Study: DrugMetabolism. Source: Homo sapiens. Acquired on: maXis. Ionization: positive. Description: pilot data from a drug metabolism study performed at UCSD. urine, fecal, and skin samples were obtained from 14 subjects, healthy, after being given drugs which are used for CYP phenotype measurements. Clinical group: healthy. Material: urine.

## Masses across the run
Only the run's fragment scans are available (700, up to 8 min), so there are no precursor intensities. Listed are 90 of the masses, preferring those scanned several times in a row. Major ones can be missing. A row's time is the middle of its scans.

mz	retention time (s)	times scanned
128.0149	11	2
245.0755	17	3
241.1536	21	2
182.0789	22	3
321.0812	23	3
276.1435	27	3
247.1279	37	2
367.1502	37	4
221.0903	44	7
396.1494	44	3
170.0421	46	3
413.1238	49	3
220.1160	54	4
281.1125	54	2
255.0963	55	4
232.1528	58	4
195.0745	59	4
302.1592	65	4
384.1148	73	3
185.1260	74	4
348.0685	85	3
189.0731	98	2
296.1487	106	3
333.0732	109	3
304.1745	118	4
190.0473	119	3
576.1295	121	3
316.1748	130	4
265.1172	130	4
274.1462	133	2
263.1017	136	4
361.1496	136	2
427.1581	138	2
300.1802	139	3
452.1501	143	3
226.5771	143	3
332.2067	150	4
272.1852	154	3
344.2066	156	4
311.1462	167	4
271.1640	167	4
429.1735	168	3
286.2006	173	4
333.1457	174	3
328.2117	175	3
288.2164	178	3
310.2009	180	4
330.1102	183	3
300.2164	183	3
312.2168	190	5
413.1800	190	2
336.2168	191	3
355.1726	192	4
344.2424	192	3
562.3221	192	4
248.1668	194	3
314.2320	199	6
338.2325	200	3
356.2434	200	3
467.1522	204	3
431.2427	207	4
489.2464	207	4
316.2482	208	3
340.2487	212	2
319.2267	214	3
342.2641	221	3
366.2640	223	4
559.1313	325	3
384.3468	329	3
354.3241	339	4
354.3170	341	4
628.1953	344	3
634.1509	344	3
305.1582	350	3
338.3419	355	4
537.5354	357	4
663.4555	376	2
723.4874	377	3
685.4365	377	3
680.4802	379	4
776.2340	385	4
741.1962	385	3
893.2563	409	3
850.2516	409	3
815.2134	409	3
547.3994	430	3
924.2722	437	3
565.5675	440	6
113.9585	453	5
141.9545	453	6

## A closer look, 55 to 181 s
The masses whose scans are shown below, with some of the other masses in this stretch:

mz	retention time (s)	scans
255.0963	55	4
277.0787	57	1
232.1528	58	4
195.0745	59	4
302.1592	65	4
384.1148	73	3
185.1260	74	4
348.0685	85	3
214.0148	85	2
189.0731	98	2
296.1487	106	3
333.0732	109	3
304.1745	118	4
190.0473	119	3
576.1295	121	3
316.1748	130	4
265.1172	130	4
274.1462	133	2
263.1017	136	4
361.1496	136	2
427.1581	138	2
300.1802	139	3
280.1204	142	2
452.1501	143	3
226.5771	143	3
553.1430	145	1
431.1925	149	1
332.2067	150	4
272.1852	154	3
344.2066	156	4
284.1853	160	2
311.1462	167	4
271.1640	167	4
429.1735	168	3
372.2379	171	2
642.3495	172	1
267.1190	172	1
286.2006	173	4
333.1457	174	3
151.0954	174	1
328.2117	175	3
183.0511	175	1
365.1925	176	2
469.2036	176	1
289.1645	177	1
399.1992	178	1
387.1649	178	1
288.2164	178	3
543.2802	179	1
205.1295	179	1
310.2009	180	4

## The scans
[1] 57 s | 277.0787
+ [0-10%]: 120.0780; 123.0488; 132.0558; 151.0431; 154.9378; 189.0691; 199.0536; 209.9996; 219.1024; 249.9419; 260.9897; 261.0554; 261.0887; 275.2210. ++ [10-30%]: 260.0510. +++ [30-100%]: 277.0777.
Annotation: Neutral losses: NH3 to 260.0510. Composition C11H14N2NaO5+; not identified further. Another ion of the same compound would help confirm this.

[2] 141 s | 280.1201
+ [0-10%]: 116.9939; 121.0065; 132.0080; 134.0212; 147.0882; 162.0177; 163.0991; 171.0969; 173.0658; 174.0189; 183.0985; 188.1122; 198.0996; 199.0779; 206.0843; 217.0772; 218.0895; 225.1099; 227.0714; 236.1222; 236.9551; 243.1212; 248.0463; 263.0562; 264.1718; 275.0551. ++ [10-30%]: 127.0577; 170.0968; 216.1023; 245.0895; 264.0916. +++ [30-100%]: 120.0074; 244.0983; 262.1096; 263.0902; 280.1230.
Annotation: Neutral losses: H2O to 262.1096, 2 H2O to 244.0983, CH2O2 + H2O to 216.1023. No confident formula. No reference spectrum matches.

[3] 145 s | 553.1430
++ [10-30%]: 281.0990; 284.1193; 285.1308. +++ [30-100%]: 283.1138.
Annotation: Tentative formulas, best first: C25H26N2NaO11+ 0.10. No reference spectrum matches.

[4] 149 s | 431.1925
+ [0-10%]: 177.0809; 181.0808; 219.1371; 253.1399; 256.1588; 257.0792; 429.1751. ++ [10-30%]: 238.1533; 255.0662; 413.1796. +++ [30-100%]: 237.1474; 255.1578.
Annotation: Neutral losses: H2O to 413.1796, C6H8O6 to 255.1578. No confident formula. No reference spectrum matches.

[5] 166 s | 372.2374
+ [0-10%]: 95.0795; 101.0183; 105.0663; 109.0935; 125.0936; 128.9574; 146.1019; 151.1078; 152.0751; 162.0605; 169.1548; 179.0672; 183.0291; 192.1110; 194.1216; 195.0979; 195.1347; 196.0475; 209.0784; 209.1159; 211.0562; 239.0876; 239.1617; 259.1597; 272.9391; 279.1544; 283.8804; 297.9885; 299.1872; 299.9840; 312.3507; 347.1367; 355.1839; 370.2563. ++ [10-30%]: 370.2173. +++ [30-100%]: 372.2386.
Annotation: Neutral losses: C8H13NO5 to 169.1548. No confident formula. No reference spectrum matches.

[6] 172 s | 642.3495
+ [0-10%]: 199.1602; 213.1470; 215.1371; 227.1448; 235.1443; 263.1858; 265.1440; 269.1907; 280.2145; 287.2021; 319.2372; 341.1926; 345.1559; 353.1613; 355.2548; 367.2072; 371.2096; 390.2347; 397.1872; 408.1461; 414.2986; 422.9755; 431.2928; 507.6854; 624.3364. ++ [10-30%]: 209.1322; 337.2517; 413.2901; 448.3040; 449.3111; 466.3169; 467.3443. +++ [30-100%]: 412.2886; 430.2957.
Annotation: Neutral losses: C6H8O6 to 466.3169. Assigned product ions: 466.3169 C26H44NO6+, 449.3111 C23H45O8+, 448.3040 C26H42NO5+, 430.2957 C26H40NO4+, 412.2886 C19H42NO8+, 337.2517 C24H33O+. Likely formula C32H51NO12 ([M+H]+, ion C32H52NO12+).
Possible structures for C32H51NO12 [M+H]+ (probability): CC(CCC(=O)NCC(=O)O)C1CCC2C3C(O)CC4CC(OC5OC(C(=O)O)C(O)C(O)C5O)CCC4(C)C3CC(O)C12C (43%) | CC(CCC(=O)NCC(=O)O)C1CCC2C3CCC4CC(OC5OC(C(=O)O)C(O)C(O)C5O)CC(O)C4(C)C3CC(O)C12C (8%) | other (49%)

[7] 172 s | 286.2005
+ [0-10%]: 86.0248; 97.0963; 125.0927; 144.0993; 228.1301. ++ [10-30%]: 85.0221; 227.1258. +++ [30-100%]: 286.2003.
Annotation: Neutral losses: C3H9N to 227.1258. Composition C15H28NO4+; not identified further. This scan alone may not settle the call.

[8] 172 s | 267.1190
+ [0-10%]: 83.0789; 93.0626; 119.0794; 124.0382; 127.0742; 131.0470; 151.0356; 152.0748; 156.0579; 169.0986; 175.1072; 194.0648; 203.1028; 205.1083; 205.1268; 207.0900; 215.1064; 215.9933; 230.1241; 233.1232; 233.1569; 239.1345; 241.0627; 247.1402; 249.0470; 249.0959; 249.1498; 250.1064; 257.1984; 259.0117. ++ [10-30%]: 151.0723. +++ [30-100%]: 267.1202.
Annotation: Composition C12H20NaO5+; not identified further. Another ion of the same compound would help confirm this.

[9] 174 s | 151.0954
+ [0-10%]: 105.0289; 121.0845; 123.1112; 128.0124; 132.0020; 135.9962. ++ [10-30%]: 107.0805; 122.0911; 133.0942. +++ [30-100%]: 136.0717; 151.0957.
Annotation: Ion formula probably C6H15O4+. This scan alone may not settle the call.
Possible structures for C6H14O4 [M+H]+ (probability): Triethylene glycol, OCCOCCOCCO (9%) | 4-(hydroxymethyl)pentane-1,2,5-triol, OCC(O)CC(CO)CO (3%) | other (88%)

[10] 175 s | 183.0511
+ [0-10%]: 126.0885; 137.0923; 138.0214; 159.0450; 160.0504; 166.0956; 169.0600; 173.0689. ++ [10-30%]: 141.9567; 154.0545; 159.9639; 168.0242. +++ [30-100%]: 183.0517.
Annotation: Reads as inorganic or metal-containing ion. This scan alone may not settle the call.

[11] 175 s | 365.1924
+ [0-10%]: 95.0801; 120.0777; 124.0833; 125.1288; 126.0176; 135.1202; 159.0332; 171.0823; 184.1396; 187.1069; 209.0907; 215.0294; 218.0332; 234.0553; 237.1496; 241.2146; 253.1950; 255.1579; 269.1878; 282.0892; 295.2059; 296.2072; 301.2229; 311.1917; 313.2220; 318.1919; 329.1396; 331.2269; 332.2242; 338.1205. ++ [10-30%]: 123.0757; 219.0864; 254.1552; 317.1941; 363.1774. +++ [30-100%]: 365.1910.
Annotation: No confident formula. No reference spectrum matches.

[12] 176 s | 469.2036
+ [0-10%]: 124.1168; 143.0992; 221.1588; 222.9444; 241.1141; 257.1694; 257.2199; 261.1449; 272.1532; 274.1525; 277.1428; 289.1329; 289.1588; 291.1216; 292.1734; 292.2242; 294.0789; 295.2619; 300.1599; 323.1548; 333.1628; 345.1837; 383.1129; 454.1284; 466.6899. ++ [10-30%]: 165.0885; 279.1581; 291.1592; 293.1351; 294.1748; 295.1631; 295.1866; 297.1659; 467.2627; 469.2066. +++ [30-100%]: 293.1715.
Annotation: Neutral losses: C6H8O6 to 293.1715. Ion formula probably C21H34NaO10+. This scan alone may not settle the call.

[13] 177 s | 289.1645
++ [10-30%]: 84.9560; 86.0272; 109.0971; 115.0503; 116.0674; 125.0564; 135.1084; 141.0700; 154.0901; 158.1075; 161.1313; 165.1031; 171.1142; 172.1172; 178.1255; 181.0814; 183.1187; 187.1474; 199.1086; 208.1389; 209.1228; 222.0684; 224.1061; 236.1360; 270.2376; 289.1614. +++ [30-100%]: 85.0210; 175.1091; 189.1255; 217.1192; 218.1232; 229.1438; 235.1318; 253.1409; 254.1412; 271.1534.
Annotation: Neutral losses: H2O to 271.1534, 2 H2O to 253.1409, 3 H2O to 235.1318, C2H4O2 to 229.1438. Ion formula probably C14H25O6+. This scan alone may not settle the call.
Possible structures for C14H24O6 [M+H]+ (probability): 3,10-dihydroxy-4,9-dimethyldodec-6-enedioic acid, CC(CC=CCC(C)C(O)CC(=O)O)C(O)CC(=O)O (19%) | other (81%)

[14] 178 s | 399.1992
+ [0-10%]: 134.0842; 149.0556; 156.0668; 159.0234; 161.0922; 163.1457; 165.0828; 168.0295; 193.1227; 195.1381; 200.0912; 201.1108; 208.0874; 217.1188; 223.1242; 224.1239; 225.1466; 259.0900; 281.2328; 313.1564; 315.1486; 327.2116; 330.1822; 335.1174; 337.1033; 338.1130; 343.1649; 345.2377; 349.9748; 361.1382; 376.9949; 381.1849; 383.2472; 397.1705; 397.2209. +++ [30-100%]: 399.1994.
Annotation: Neutral losses: H2O to 381.1849. Ion formula probably C18H32NaO8+. Another ion of the same compound would help confirm this.

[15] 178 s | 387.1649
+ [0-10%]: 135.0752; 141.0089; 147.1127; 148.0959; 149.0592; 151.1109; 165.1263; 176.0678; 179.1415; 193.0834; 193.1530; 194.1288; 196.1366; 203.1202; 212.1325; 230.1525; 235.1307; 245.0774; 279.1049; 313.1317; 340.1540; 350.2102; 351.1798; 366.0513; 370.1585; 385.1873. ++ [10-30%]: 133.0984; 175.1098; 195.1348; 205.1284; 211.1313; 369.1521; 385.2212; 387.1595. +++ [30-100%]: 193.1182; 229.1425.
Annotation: Neutral losses: H2O to 369.1521, C6H8O6 to 211.1313. Fragment formulas: 369.1521 C18H25O8+, 229.1425 C12H21O4+, 211.1313 C12H19O3+, 175.1098 C12H15O+. Ion formula probably C18H27O9+. Much of the strong signal is not assigned to this ion.

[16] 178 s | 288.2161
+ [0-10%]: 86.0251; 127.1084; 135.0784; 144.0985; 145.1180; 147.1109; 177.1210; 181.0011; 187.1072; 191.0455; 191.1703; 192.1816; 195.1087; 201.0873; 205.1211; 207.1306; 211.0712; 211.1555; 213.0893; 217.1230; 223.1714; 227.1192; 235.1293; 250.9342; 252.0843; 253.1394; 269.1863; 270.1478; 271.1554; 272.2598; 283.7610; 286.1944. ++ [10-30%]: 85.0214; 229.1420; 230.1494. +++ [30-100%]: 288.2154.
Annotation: Neutral losses: C3H9N to 229.1420. Composition C15H30NO4+; not identified further. This scan alone may not settle the call.

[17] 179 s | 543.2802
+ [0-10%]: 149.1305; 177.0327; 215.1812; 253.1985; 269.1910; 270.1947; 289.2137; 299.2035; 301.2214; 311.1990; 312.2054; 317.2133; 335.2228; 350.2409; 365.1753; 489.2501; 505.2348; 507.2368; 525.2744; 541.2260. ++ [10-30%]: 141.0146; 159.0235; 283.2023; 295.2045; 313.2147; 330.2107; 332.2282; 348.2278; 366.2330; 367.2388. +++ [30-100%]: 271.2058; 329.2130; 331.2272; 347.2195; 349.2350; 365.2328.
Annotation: Fragments: 365.2328 C21H33O5+, 349.2350 C21H33O4+, 347.2195 C21H31O4+, 331.2272 C21H31O3+, 329.2130 C21H29O3+, 271.2058 C19H27O+. Likely formula C27H42O11 ([M+H]+, ion C27H43O11+).
Possible structures for C27H42O11 [M+H]+ (probability): CC12CCC(OC3OC(C(=O)O)C(O)C(O)C3O)CC1CCC1C2C(=O)CC2(C)C1CCC2(O)C(O)CO (15%) | Cortolone-3-glucuronide, CC12CC(OC3OC(C(=O)O)C(O)C(O)C3O)CCC1CCC1C2C(=O)CC2(C)C1CCC2(O)C(O)CO (10%) | CC12CCC(O)CC1CCC1C2C(O)CC2(C)C1CCC2(O)C(=O)COC1OC(C(=O)O)C(O)C(O)C1O (4%) | other (71%)

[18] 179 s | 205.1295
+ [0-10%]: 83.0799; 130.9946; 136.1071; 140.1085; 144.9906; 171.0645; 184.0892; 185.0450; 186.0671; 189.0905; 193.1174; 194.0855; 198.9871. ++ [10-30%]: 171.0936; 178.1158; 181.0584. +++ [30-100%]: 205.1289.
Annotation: Composition C10H18N2NaO+; not identified further. This scan alone may not settle the call.

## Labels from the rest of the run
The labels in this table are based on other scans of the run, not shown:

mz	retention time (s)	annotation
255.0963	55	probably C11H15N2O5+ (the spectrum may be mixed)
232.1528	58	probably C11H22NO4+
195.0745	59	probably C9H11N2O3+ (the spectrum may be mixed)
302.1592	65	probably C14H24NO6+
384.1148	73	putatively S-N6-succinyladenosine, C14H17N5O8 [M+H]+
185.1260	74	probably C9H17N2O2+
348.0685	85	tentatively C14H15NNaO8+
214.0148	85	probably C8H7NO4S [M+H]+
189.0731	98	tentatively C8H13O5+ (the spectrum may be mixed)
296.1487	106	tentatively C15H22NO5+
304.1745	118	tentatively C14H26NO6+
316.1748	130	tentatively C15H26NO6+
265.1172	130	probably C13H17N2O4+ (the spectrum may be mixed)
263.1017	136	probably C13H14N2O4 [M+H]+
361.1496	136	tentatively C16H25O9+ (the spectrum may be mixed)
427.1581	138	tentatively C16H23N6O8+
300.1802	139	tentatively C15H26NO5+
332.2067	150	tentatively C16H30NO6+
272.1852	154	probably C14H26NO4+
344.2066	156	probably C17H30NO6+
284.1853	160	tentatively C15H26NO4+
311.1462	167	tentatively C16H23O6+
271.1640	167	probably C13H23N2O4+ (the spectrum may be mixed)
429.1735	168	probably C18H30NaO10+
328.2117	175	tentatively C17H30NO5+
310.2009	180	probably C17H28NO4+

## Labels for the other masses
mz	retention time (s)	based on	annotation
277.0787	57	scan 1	probably C11H14N2NaO5+
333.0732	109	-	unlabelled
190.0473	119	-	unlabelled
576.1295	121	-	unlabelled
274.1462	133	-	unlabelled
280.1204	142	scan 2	unlabelled
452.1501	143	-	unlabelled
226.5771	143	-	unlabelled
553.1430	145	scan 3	unlabelled
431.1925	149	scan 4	unlabelled
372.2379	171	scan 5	unlabelled
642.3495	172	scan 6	probably C32H51NO12 [M+H]+
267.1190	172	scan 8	probably C12H20NaO5+
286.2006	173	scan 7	probably C15H28NO4+
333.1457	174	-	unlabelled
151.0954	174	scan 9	tentatively C6H15O4+
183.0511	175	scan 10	probably an inorganic or metal-containing ion
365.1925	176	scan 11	unlabelled
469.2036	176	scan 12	tentatively C21H34NaO10+
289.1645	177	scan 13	tentatively C14H25O6+
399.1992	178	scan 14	tentatively C18H32NaO8+
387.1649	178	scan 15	tentatively C18H27O9+ (the spectrum may be mixed)
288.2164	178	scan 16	probably C15H30NO4+
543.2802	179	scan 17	probably C27H42O11 [M+H]+
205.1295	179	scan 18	probably C10H18N2NaO+